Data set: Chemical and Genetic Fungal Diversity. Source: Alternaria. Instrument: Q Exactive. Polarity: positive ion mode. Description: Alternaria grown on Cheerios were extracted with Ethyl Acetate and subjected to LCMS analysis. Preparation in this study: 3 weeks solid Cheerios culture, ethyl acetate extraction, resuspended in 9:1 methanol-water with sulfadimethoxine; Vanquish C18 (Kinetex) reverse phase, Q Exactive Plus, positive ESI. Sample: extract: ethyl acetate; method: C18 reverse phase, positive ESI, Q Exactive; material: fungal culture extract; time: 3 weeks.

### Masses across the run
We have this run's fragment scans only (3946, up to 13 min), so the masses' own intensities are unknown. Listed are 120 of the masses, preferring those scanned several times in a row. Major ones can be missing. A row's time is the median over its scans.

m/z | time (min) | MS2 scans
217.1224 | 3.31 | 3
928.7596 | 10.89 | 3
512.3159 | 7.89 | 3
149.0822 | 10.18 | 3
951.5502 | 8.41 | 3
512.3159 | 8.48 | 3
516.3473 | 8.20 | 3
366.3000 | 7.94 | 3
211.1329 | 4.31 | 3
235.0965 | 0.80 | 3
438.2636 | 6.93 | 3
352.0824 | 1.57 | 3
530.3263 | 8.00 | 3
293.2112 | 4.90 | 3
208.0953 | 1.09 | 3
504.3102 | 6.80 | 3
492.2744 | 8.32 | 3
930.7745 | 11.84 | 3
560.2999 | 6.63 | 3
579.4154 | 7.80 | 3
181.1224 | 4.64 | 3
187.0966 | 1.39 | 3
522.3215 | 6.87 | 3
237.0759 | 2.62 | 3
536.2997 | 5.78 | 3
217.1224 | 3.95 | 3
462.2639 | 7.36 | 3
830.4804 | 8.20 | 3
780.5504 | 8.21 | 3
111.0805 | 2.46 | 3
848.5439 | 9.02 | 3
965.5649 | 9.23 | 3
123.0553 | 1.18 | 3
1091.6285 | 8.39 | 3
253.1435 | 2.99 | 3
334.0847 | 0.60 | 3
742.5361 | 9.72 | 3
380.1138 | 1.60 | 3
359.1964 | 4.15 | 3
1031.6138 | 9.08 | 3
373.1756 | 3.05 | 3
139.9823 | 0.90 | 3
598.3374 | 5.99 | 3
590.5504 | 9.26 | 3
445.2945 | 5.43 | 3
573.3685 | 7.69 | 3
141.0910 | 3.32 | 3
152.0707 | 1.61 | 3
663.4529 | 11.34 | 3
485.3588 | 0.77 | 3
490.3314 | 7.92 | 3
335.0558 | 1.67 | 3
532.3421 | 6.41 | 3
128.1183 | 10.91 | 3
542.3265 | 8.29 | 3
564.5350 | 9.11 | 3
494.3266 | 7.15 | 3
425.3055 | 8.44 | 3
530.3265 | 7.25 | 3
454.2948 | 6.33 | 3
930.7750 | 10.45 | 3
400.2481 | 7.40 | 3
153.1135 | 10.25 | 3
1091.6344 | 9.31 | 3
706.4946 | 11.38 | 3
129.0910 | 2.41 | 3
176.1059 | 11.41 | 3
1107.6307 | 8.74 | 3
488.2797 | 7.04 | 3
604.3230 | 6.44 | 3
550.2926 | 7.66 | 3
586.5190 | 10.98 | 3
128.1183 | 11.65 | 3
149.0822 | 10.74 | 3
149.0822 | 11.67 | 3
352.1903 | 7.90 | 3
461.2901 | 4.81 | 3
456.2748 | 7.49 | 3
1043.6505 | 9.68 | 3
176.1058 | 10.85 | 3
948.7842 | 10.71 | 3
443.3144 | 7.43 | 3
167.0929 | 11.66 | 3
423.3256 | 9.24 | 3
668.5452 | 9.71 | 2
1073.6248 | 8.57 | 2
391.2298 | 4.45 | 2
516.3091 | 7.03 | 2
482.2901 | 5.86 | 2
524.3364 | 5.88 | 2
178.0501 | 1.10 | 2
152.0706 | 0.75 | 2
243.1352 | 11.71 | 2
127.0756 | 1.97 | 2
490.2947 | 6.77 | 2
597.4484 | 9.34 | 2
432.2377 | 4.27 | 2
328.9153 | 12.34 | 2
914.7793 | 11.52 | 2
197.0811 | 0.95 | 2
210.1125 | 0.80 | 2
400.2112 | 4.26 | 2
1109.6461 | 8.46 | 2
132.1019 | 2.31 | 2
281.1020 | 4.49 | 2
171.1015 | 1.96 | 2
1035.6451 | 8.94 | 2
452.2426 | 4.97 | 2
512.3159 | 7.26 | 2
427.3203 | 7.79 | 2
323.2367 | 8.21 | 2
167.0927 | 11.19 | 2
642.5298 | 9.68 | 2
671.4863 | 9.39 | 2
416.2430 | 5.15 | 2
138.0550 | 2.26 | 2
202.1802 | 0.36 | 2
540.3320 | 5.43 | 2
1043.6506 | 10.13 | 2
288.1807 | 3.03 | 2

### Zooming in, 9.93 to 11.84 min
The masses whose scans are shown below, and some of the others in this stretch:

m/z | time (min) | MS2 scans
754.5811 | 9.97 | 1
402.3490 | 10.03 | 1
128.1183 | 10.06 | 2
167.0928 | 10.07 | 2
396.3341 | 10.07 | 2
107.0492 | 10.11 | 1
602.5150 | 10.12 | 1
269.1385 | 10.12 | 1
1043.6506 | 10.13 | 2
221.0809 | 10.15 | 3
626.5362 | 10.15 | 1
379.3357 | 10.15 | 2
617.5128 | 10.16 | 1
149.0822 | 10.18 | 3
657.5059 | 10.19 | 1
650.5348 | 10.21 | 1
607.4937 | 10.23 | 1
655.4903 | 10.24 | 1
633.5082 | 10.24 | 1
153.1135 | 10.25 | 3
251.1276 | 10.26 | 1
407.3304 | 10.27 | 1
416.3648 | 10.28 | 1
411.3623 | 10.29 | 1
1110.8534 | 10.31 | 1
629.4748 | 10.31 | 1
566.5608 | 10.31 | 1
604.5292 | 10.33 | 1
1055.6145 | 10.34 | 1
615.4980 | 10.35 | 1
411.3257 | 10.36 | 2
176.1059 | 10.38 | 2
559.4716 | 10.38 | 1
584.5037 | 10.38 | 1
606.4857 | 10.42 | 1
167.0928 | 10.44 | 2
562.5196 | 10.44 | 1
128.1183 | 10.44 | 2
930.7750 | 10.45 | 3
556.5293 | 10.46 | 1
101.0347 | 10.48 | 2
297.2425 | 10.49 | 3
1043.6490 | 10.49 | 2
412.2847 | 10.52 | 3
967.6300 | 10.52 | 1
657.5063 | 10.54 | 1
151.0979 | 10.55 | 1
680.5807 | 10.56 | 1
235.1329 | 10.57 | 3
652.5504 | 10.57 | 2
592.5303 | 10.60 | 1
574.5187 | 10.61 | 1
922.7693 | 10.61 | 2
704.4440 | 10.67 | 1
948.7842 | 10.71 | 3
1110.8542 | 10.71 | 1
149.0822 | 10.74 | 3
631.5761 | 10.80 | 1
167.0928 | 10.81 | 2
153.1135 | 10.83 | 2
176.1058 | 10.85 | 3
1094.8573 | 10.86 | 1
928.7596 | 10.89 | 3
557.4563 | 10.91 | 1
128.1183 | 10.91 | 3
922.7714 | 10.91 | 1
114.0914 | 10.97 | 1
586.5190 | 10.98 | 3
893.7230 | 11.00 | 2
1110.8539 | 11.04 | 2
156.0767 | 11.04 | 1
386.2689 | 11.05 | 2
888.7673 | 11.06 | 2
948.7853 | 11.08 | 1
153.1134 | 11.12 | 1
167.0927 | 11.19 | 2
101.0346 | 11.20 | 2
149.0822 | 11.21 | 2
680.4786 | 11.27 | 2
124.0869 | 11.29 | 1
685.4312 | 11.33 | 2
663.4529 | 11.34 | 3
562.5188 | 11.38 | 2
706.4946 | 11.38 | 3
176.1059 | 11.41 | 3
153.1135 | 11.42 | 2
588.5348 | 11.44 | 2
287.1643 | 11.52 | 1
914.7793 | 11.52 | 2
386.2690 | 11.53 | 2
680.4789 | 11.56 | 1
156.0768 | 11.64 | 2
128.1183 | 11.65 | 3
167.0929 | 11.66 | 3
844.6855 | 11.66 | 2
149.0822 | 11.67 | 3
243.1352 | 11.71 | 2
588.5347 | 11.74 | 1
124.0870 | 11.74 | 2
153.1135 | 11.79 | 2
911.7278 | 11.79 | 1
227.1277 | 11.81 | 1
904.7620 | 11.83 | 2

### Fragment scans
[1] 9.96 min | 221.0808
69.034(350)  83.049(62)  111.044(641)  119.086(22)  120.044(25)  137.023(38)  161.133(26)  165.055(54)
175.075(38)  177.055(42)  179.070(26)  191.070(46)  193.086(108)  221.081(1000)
Composition C12H13O4+; not identified further. Estimated probability 0.99.
Assigned peaks: m/z 221.081 precursor; m/z 193.086 C11H13O3+ (loss of CO); m/z 191.070 C11H11O3+ (loss of CH2O); m/z 177.055 C10H9O3+ (loss of C2H4O); m/z 175.075 C11H11O2+ (loss of CH2O2); m/z 165.055 C9H9O3+ (loss of C3H4O); m/z 137.023 C7H5O3+ (loss of C5H8O); m/z 111.044 C6H7O2+; m/z 83.049 C5H7O+; m/z 69.034 C4H5O+

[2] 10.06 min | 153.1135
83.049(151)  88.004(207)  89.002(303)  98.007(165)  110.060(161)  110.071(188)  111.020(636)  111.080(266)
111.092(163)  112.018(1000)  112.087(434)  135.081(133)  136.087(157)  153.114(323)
Composition C7H13N4+; not identified further.

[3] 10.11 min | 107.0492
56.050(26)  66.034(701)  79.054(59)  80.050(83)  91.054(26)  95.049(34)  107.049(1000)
Ion formula probably C7H7O+. Possibly formed in the source.

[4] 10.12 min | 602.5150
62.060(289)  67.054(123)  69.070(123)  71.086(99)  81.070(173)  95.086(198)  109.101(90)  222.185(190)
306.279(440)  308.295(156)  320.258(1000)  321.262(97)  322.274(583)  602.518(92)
Ion formula probably C38H68NO4+. This scan alone may not settle the call. Estimated probability 0.71.
Assigned peaks: m/z 602.518 precursor; m/z 322.274 C20H36NO2+; m/z 320.258 C20H34NO2+; m/z 308.295 C20H38NO+; m/z 306.279 C20H36NO+; m/z 222.185 C14H24NO+; m/z 109.101 C8H13+; m/z 95.086 C7H11+; m/z 81.070 C6H9+; m/z 71.086 C5H11+; m/z 69.070 C5H9+; m/z 67.054 C5H7+; m/z 62.060 C2H8NO+

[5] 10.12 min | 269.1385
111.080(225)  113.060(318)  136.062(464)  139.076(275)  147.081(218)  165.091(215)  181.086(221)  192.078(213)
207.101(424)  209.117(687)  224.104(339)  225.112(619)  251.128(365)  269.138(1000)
[M+H]+ of C14H20O5; a weak lead is COc1cc(C(C)=CC(C)(O)C(C)O)oc(=O)c1C or something close to it. Estimated probability 0.50.
Chance of each structure for C14H20O5 [M+H]+: COc1cc(C(C)=CC(C)(O)C(C)O)oc(=O)c1C (0.11); COc1cc(C(C)(O)C=C(C)C(C)O)oc(=O)c1C (0.04); something else (0.85)
Assigned peaks: m/z 269.138 precursor; m/z 251.128 C14H19O4+ (loss of H2O); m/z 225.112 C12H17O4+ (loss of C2H4O); m/z 224.104 C12H16O4+•; m/z 209.117 C12H17O3+ (loss of C2H4O2); m/z 207.101 C12H15O3+ (loss of C2H6O2); m/z 192.078 C11H12O3+•; m/z 181.086 C10H13O3+ (loss of C4H8O2); m/z 165.091 C10H13O2+; m/z 147.081 C10H11O+; m/z 139.076 C8H11O2+; m/z 113.060 C6H9O2+; m/z 111.080 C7H11O+

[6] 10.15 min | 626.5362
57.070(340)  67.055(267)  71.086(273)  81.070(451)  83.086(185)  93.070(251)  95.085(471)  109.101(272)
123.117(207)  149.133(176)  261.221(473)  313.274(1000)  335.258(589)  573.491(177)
Ion formula probably C37H72NO6+.
Assigned peaks: m/z 335.258 C21H35O3+; m/z 313.274 C19H37O3+; m/z 261.221 C18H29O+; m/z 149.133 C11H17+; m/z 123.117 C9H15+; m/z 109.101 C8H13+; m/z 95.085 C7H11+; m/z 93.070 C7H9+; m/z 83.086 C6H11+; m/z 81.070 C6H9+; m/z 71.086 C5H11+; m/z 67.055 C5H7+; m/z 57.070 C4H9+

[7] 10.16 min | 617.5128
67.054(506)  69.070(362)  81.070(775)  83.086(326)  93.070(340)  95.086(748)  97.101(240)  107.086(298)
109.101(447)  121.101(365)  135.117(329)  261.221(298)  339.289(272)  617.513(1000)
Ion formula probably C39H69O5+. Estimated probability 0.70.
Assigned peaks: m/z 617.513 precursor; m/z 339.289 C21H39O3+; m/z 261.221 C18H29O+; m/z 109.101 C8H13+; m/z 107.086 C8H11+; m/z 97.101 C7H13+; m/z 95.086 C7H11+; m/z 93.070 C7H9+; m/z 83.086 C6H11+; m/z 81.070 C6H9+; m/z 69.070 C5H9+; m/z 67.054 C5H7+

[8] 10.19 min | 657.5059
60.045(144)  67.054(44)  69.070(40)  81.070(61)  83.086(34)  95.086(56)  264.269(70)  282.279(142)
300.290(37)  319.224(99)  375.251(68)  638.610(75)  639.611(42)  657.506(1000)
Ion formula probably C39H70NaO6+. Estimated probability 0.81.
Assigned peaks: m/z 657.506 precursor; m/z 375.251 C21H36NaO4+; m/z 319.224 C18H32NaO3+; m/z 95.086 C7H11+; m/z 83.086 C6H11+; m/z 81.070 C6H9+; m/z 69.070 C5H9+; m/z 67.054 C5H7+

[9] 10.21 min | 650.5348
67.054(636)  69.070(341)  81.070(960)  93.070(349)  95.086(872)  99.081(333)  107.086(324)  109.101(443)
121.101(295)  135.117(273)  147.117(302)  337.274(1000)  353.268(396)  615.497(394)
Ion formula probably C39H72NO6+.
Assigned peaks: m/z 615.497 C39H67O5+ (loss of H2O + NH3); m/z 353.268 C21H37O4+; m/z 337.274 C21H37O3+; m/z 109.101 C8H13+; m/z 107.086 C8H11+; m/z 99.081 C6H11O+; m/z 95.086 C7H11+; m/z 93.070 C7H9+; m/z 81.070 C6H9+; m/z 69.070 C5H9+; m/z 67.054 C5H7+

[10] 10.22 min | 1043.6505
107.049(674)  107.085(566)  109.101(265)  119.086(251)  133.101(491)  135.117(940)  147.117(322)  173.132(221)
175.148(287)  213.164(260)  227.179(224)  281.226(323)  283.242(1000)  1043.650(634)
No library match. No formula scored well. Fragments with one fitting formula: 173.132 C13H17+, 119.086 C9H11+, 109.101 C8H13+, 107.085 C8H11+, 107.049 C7H7O+.

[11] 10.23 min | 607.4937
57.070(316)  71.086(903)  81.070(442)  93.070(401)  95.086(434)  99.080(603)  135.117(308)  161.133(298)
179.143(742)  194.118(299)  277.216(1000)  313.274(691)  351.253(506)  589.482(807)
Ion formula probably C37H67O6+.
Assigned peaks: m/z 589.482 C37H65O5+ (loss of H2O); m/z 351.253 C21H35O4+; m/z 313.274 C19H37O3+; m/z 277.216 C18H29O2+; m/z 179.143 C12H19O+; m/z 161.133 C12H17+; m/z 99.080 C6H11O+; m/z 95.086 C7H11+; m/z 93.070 C7H9+; m/z 81.070 C6H9+; m/z 71.086 C5H11+; m/z 57.070 C4H9+

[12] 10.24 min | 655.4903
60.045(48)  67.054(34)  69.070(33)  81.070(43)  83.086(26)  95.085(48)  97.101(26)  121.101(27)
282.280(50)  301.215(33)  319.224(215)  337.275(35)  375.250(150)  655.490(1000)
Ion formula probably C39H68NaO6+.
Assigned peaks: m/z 655.490 precursor; m/z 375.250 C21H36NaO4+; m/z 337.275 C21H37O3+; m/z 319.224 C18H32NaO3+; m/z 301.215 C18H30NaO2+; m/z 97.101 C7H13+; m/z 95.085 C7H11+; m/z 83.086 C6H11+; m/z 81.070 C6H9+; m/z 69.070 C5H9+; m/z 67.054 C5H7+

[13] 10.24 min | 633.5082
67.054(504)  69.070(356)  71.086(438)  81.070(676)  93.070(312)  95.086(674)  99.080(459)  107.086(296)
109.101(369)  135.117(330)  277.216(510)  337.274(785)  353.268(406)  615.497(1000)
Ion formula probably C39H69O6+.
Assigned peaks: m/z 615.497 C39H67O5+ (loss of H2O); m/z 353.268 C21H37O4+; m/z 337.274 C21H37O3+; m/z 277.216 C18H29O2+; m/z 109.101 C8H13+; m/z 107.086 C8H11+; m/z 99.080 C6H11O+; m/z 95.086 C7H11+; m/z 93.070 C7H9+; m/z 81.070 C6H9+; m/z 71.086 C5H11+; m/z 69.070 C5H9+; m/z 67.054 C5H7+

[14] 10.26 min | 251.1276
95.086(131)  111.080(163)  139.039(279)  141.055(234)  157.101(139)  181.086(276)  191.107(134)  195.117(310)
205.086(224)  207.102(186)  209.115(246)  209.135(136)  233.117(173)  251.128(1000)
Likely formula C14H18O4 ([M+H]+, ion C14H19O4+). Estimated probability 0.84.
Chance of each structure for C14H18O4 [M+H]+: COc1cc(=O)oc(C(C)=CC2(C)OC2C)c1C (in silico) (0.07); COc1cc(C=CC(C)=CC(C)O)oc(=O)c1C (in silico) (0.05); Phomapyrone G, COc1cc(C(C)=CC2(C)OC2C)oc(=O)c1C (0.05); something else (0.83)
Assigned peaks: m/z 251.128 precursor; m/z 233.117 C14H17O3+ (loss of H2O); m/z 207.102 C12H15O3+ (loss of C2H4O); m/z 205.086 C12H13O3+ (loss of C2H6O); m/z 191.107 C12H15O2+ (loss of C2H4O2); m/z 181.086 C10H13O3+ (loss of C4H6O); m/z 157.101 C12H13+ (loss of C2H6O4); m/z 141.055 C7H9O3+; m/z 139.039 C7H7O3+; m/z 111.080 C7H11O+; m/z 95.086 C7H11+

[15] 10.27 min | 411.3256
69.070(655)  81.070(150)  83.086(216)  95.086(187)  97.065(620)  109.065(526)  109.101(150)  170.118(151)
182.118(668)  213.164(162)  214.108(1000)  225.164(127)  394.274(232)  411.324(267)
Ion formula probably C28H43O2+. This spectrum alone may not be enough to confirm it. Estimated probability 0.64.
Assigned peaks: m/z 411.324 precursor; m/z 225.164 C17H21+; m/z 213.164 C16H21+; m/z 109.101 C8H13+; m/z 109.065 C7H9O+; m/z 97.065 C6H9O+; m/z 95.086 C7H11+; m/z 83.086 C6H11+; m/z 81.070 C6H9+; m/z 69.070 C5H9+

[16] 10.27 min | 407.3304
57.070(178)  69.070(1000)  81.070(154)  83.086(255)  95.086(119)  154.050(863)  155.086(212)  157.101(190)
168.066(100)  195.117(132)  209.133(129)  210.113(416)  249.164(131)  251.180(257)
Ion formula probably C29H43O+. Estimated probability 0.59.
Chance of each structure for C29H46O3 [M+H-2H2O]+: COC1C=C2C(=CCC3(C)C2CCC3C(C)C=CC(C)C(C)C)C2(C)CCC(O)CC12O (0.17); something else (0.83)
Assigned peaks: m/z 251.180 C19H23+; m/z 249.164 C19H21+; m/z 209.133 C16H17+; m/z 195.117 C15H15+; m/z 157.101 C12H13+; m/z 155.086 C12H11+; m/z 95.086 C7H11+; m/z 83.086 C6H11+; m/z 81.070 C6H9+; m/z 69.070 C5H9+; m/z 57.070 C4H9+

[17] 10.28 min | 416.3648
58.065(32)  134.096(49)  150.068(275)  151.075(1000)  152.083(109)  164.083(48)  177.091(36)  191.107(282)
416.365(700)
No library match. Ranked ion formulas (unconfirmed): C24H51NO2P+, score 0.26.

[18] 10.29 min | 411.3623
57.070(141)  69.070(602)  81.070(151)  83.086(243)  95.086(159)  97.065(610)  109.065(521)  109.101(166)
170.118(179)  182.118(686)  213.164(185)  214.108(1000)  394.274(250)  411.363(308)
Ion formula probably C29H47O+. This ion alone may not settle the call. Estimated probability 0.72.
Assigned peaks: m/z 411.363 precursor; m/z 213.164 C16H21+; m/z 109.101 C8H13+; m/z 109.065 C7H9O+; m/z 97.065 C6H9O+; m/z 95.086 C7H11+; m/z 83.086 C6H11+; m/z 81.070 C6H9+; m/z 69.070 C5H9+; m/z 57.070 C4H9+

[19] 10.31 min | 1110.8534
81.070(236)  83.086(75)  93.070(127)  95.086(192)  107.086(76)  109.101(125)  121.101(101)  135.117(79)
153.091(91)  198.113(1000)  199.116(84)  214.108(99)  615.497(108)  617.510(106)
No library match. No formula scored well. Fragments with one fitting formula: 109.101 C8H13+, 107.086 C8H11+, 95.086 C7H11+, 93.070 C7H9+, 83.086 C6H11+, 81.070 C6H9+.

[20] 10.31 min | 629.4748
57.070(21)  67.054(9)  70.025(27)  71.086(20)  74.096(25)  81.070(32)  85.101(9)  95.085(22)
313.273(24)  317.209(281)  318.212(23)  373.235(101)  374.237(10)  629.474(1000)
Ion formula probably C37H66NaO6+.
Assigned peaks: m/z 629.474 precursor; m/z 373.235 C21H34NaO4+; m/z 317.209 C18H30NaO3+; m/z 313.273 C19H37O3+; m/z 95.085 C7H11+; m/z 81.070 C6H9+; m/z 71.086 C5H11+; m/z 57.070 C4H9+

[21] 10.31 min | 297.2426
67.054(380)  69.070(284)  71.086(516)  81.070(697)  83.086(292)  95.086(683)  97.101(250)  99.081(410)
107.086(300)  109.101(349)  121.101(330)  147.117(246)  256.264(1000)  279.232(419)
Composition C18H33O3+; not identified further. Estimated probability 1.00.
Assigned peaks: m/z 279.232 C18H31O2+ (loss of H2O); m/z 109.101 C8H13+; m/z 107.086 C8H11+; m/z 99.081 C6H11O+; m/z 97.101 C7H13+; m/z 95.086 C7H11+; m/z 83.086 C6H11+; m/z 81.070 C6H9+; m/z 71.086 C5H11+; m/z 69.070 C5H9+; m/z 67.054 C5H7+

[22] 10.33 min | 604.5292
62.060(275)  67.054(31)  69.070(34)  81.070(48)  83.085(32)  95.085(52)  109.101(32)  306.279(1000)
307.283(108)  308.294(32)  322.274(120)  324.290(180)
Composition C38H70NO4+; not identified further. This scan alone may not settle the call. Estimated probability 0.92.
Assigned peaks: m/z 324.290 C20H38NO2+; m/z 322.274 C20H36NO2+; m/z 306.279 C20H36NO+; m/z 95.085 C7H11+; m/z 81.070 C6H9+; m/z 62.060 C2H8NO+

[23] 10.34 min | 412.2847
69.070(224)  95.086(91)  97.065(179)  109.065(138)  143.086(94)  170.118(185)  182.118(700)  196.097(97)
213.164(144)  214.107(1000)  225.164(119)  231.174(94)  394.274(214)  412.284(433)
Composition C26H38NO3+; not identified further. Estimated probability 0.99.
Assigned peaks: m/z 412.284 precursor; m/z 394.274 C26H36NO2+ (loss of H2O); m/z 231.174 C16H23O+; m/z 225.164 C17H21+; m/z 213.164 C16H21+; m/z 196.097 C10H14NO3+; m/z 182.118 C10H16NO2+; m/z 170.118 C9H16NO2+; m/z 143.086 C11H11+; m/z 109.065 C7H9O+; m/z 97.065 C6H9O+; m/z 95.086 C7H11+; m/z 69.070 C5H9+

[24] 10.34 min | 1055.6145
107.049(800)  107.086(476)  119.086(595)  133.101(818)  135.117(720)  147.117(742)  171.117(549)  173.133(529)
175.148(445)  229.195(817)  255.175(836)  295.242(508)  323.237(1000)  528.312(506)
Ion formula probably C68H83N2O8+. This ion alone may not settle the call. Estimated probability 0.89.
Assigned peaks: m/z 323.237 C23H31O+; m/z 295.242 C22H31+; m/z 255.175 C18H23O+; m/z 229.195 C17H25+; m/z 175.148 C13H19+; m/z 173.133 C13H17+; m/z 171.117 C13H15+; m/z 119.086 C9H11+; m/z 107.086 C8H11+; m/z 107.049 C7H7O+

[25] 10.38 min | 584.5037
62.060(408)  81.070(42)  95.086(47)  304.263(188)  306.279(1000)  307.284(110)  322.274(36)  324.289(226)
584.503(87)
Likely formula C38H65NO3 ([M+H]+, ion C38H66NO3+). Estimated probability 0.71.
Chance of each structure for C38H65NO3 [M+H]+: CCC=CCC=CCC=CCCCCCCCC(=O)OCCNC(=O)CCCCCCCC=CCC=CCCCCC (in silico) (0.10); CCC=CCC=CCC=CCCCCCCCC(=O)N(CCO)C(=O)CCCCCCCC=CCC=CCCCCC (in silico) (0.05); something else (0.85)
Assigned peaks: m/z 584.503 precursor; m/z 324.289 C20H38NO2+; m/z 306.279 C20H36NO+; m/z 304.263 C20H34NO+; m/z 95.086 C7H11+; m/z 81.070 C6H9+; m/z 62.060 C2H8NO+

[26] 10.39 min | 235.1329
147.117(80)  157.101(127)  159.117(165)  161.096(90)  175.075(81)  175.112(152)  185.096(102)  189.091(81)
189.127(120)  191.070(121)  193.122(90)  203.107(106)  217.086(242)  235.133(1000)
Likely formula C14H18O3 ([M+H]+, ion C14H19O3+). Estimated probability 0.89.
Chance of each structure for C14H18O3 [M+H]+: Phomenin B, CC=C(C)C=C(C)c1cc(OC)c(C)c(=O)o1 (0.28); CC=C(C)C=C(C)c1oc(=O)cc(OC)c1C (0.14); CCC=C(C)C=Cc1cc(OC)c(C)c(=O)o1 (0.04); something else (0.54)
Assigned peaks: m/z 235.133 precursor; m/z 203.107 C13H15O2+ (loss of CH4O); m/z 193.122 C12H17O2+ (loss of C2H2O); m/z 191.070 C11H11O3+ (loss of C3H8); m/z 189.127 C13H17O+ (loss of CH2O2); m/z 189.091 C12H13O2+ (loss of C2H6O); m/z 185.096 C13H13O+; m/z 175.112 C12H15O+ (loss of C2H4O2); m/z 175.075 C11H11O2+ (loss of C3H8O); m/z 161.096 C11H13O+ (loss of C3H6O2); m/z 159.117 C12H15+ (loss of C2H4O3); m/z 157.101 C12H13+ (loss of C2H6O3)

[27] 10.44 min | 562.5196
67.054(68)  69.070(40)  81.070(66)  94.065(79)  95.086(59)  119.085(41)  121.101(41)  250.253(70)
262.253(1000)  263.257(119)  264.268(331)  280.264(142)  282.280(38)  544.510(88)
Level 3: Cer 36:3;O2 | C36H67NO3 | [M+H]+.
Assigned peaks: m/z 544.510 C36H66NO2+ (loss of H2O); m/z 280.264 C18H34NO+; m/z 264.268 C18H34N+; m/z 262.253 C18H32N+; m/z 250.253 C17H32N+; m/z 119.085 C9H11+; m/z 95.086 C7H11+; m/z 94.065 C6H8N+; m/z 81.070 C6H9+; m/z 67.054 C5H7+

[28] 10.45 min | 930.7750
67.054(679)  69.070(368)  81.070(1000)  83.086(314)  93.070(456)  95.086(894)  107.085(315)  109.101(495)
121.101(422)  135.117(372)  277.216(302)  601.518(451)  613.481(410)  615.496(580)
Likely formula C57H100O8 ([M+NH4]+, ion C57H104NO8+). Estimated probability 0.88.
Assigned peaks: m/z 615.496 C39H67O5+; m/z 613.481 C39H65O5+; m/z 601.518 C39H69O4+; m/z 277.216 C18H29O2+; m/z 109.101 C8H13+; m/z 107.085 C8H11+; m/z 95.086 C7H11+; m/z 93.070 C7H9+; m/z 83.086 C6H11+; m/z 81.070 C6H9+; m/z 69.070 C5H9+; m/z 67.054 C5H7+

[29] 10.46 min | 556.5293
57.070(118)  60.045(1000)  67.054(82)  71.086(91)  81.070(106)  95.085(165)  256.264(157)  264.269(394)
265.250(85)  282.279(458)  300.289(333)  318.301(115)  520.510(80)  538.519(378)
Likely the lipid Cer 34:0;O3 (C34H69NO4, [M+H]+). Estimated probability 0.71.
Assigned peaks: m/z 538.519 C34H68NO3+ (loss of H2O); m/z 520.510 C34H66NO2+ (loss of 2 H2O); m/z 318.301 C18H40NO3+; m/z 300.289 C18H38NO2+; m/z 282.279 C18H36NO+; m/z 264.269 C18H34N+; m/z 256.264 C16H34NO+; m/z 95.085 C7H11+; m/z 81.070 C6H9+; m/z 71.086 C5H11+; m/z 67.054 C5H7+; m/z 60.045 C2H6NO+; m/z 57.070 C4H9+

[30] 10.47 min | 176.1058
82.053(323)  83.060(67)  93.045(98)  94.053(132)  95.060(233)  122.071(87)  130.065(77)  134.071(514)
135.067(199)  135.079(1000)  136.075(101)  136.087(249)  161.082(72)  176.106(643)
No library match. No formula scored well. Fragments with one fitting formula: 161.082 C8H9N4+, 136.087 C7H10N3+, 135.067 C6H7N4+, 134.071 C7H8N3+, 130.065 C9H8N+, 122.071 C6H8N3+.

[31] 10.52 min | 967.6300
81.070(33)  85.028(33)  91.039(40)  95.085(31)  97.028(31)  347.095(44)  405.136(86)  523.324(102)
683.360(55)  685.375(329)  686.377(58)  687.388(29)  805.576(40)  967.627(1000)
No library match. No formula scored well. Neutral losses: C6H10O5 to 805.576. Fragments with one fitting formula: 97.028 C5H5O2+, 95.085 C7H11+, 91.039 C3H7O3+, 85.028 C4H5O2+, 81.070 C6H9+.

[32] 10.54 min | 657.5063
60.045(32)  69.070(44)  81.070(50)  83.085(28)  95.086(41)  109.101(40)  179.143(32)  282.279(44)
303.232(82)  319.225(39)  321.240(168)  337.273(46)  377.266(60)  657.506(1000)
Ion formula probably C39H70NaO6+.
Assigned peaks: m/z 657.506 precursor; m/z 377.266 C21H38NaO4+; m/z 337.273 C21H37O3+; m/z 321.240 C18H34NaO3+; m/z 319.225 C18H32NaO3+; m/z 303.232 C20H31O2+; m/z 179.143 C12H19O+; m/z 109.101 C8H13+; m/z 95.086 C7H11+; m/z 83.085 C6H11+; m/z 81.070 C6H9+; m/z 69.070 C5H9+

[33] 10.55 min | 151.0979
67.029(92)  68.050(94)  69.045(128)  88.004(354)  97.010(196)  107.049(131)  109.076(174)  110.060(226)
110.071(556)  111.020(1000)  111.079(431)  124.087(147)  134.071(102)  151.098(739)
Ion formula probably C7H11N4+.

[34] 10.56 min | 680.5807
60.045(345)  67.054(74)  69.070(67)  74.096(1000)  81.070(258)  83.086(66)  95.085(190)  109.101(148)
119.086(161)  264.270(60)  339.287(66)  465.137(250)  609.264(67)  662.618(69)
Ion formula probably C41H78NO6+. This scan alone may not settle the call. Estimated probability 0.88.
Assigned peaks: m/z 264.270 C18H34N+; m/z 119.086 C9H11+; m/z 109.101 C8H13+; m/z 95.085 C7H11+; m/z 83.086 C6H11+; m/z 81.070 C6H9+; m/z 69.070 C5H9+; m/z 67.054 C5H7+

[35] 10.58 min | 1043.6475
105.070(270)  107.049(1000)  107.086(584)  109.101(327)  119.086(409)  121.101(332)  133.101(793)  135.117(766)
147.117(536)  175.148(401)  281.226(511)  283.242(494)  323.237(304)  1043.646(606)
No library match. No formula scored well. Fragments with one fitting formula: 119.086 C9H11+, 109.101 C8H13+, 107.086 C8H11+, 107.049 C7H7O+, 105.070 C8H9+.

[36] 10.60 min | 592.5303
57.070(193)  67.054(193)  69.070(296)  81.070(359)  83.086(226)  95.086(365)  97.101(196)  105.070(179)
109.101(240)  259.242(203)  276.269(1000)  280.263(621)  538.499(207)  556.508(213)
Ion formula probably C37H70NO4+. Estimated probability 0.81.
Assigned peaks: m/z 556.508 C37H66NO2+ (loss of 2 H2O); m/z 538.499 C37H64NO+ (loss of 3 H2O); m/z 280.263 C18H34NO+; m/z 276.269 C19H34N+; m/z 259.242 C19H31+; m/z 109.101 C8H13+; m/z 105.070 C8H9+; m/z 97.101 C7H13+; m/z 95.086 C7H11+; m/z 83.086 C6H11+; m/z 81.070 C6H9+; m/z 69.070 C5H9+; m/z 67.054 C5H7+; m/z 57.070 C4H9+

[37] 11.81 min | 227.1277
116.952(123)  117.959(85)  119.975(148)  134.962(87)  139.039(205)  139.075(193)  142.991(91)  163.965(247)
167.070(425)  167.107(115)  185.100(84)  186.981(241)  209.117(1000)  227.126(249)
Likely formula C12H18O4 ([M+H]+, ion C12H19O4+). Estimated probability 0.89.
Assigned peaks: m/z 227.126 precursor; m/z 209.117 C12H17O3+ (loss of H2O); m/z 167.107 C10H15O2+ (loss of C2H4O2); m/z 167.070 C9H11O3+ (loss of C3H8O); m/z 139.075 C8H11O2+ (loss of C4H8O2); m/z 139.039 C7H7O3+ (loss of C5H12O)

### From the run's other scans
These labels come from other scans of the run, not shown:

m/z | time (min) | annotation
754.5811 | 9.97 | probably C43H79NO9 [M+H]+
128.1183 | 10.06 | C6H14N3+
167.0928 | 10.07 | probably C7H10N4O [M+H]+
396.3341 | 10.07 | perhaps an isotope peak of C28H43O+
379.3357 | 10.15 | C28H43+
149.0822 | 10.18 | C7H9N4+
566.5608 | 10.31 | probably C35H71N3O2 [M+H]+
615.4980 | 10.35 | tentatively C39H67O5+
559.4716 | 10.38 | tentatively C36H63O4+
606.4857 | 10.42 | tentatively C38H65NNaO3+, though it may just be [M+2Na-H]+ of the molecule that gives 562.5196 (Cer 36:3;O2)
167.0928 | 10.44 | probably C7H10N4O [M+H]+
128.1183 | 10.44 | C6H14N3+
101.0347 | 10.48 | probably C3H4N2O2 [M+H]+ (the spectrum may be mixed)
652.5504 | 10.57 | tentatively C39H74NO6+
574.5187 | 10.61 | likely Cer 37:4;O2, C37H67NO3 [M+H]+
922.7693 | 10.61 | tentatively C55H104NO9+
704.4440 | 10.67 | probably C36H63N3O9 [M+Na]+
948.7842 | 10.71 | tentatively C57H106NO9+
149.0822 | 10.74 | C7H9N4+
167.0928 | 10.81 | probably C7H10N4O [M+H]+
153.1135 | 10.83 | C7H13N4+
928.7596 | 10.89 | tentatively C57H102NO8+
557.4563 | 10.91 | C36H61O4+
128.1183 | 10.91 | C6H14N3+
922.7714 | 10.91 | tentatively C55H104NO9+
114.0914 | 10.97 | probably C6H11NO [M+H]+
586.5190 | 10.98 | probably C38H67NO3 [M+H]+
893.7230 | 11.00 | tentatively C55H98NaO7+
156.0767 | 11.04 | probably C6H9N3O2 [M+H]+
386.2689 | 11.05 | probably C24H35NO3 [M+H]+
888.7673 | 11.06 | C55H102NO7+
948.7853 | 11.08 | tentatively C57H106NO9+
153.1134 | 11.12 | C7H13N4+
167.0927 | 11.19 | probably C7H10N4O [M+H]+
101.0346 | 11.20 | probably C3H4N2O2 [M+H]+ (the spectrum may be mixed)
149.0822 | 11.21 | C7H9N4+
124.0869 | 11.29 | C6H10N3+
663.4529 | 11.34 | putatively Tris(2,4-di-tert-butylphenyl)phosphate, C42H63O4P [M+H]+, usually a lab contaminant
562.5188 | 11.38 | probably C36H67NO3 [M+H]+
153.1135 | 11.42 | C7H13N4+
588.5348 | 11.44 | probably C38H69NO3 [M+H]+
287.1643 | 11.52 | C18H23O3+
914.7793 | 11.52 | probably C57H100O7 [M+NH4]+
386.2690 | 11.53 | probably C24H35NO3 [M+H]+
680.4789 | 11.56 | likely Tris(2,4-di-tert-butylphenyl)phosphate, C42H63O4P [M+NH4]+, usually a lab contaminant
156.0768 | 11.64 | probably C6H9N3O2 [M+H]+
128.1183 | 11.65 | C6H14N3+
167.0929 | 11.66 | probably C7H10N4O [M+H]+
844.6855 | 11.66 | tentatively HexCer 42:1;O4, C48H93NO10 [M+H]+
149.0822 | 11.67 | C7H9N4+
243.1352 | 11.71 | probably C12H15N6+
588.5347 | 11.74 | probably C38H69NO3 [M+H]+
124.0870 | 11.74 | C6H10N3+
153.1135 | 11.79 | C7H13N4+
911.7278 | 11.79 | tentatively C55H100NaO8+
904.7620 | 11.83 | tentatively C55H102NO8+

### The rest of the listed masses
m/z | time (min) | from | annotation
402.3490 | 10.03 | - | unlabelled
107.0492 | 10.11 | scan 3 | tentatively C7H7O+
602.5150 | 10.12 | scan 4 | tentatively C38H68NO4+
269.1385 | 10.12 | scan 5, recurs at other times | tentatively COc1cc(C(C)=CC(C)(O)C(C)O)oc(=O)c1C or an isomer, C14H20O5 [M+H]+ (perhaps background, or a peak's tail)
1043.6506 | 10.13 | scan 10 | unlabelled
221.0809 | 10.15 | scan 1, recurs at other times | C12H13O4+ (perhaps background, or a peak's tail)
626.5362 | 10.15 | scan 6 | tentatively C37H72NO6+
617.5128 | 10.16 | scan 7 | tentatively C39H69O5+
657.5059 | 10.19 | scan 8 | tentatively C39H70NaO6+
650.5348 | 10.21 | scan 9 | tentatively C39H72NO6+
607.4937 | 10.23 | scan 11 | tentatively C37H67O6+
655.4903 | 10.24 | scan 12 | tentatively C39H68NaO6+
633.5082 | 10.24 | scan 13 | tentatively C39H69O6+
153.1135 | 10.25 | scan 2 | probably C7H13N4+
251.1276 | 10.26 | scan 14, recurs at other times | probably C14H18O4 [M+H]+ (perhaps background, or a peak's tail)
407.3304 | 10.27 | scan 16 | tentatively C29H43O+
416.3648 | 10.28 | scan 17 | unlabelled
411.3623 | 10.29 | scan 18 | tentatively C29H47O+
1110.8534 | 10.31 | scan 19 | unlabelled
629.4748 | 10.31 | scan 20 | tentatively C37H66NaO6+
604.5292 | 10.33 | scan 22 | probably C38H70NO4+
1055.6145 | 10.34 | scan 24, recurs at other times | tentatively C68H83N2O8+ (perhaps background, or a peak's tail)
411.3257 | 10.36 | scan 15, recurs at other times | tentatively C28H43O2+ (perhaps background, or a peak's tail)
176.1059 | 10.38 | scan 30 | unlabelled
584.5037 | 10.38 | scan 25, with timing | probably C38H65NO3 [M+H]+, though it may just be [M+Na]+ of the molecule that gives 562.5196 (Cer 36:3;O2)
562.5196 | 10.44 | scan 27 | Cer 36:3;O2, C36H67NO3 [M+H]+
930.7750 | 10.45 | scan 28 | probably C57H100O8 [M+NH4]+
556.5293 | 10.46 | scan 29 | likely Cer 34:0;O3, C34H69NO4 [M+H]+
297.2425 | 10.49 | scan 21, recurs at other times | C18H33O3+ (perhaps background, or a peak's tail)
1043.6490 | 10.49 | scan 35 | unlabelled
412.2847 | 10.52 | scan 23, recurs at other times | C26H38NO3+ (perhaps background, or a peak's tail)
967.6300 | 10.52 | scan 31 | unlabelled
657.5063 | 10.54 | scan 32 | tentatively C39H70NaO6+
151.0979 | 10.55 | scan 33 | tentatively C7H11N4+
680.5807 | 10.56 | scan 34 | tentatively C41H78NO6+
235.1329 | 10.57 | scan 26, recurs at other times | probably C14H18O3 [M+H]+ (perhaps background, or a peak's tail)
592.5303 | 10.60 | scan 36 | tentatively C37H70NO4+
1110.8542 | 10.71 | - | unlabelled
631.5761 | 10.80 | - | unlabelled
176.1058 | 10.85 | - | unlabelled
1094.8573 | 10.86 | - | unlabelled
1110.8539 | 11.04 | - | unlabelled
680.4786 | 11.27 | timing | probably [M+NH4]+ of the molecule that gives 663.4529 (putatively Tris(2,4-di-tert-butylphenyl)phosphate), usually a lab contaminant
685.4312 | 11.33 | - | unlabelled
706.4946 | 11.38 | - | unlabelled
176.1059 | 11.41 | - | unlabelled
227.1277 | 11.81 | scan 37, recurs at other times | probably C12H18O4 [M+H]+ (perhaps background, or a peak's tail)

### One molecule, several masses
- At 11.34 min, 2 masses probably come from one molecule, putatively Tris(2,4-di-tert-butylphenyl)phosphate (C42H63O4P), usually a lab contaminant: 663.4529 [M+H]+ and 680.4786 [M+NH4]+.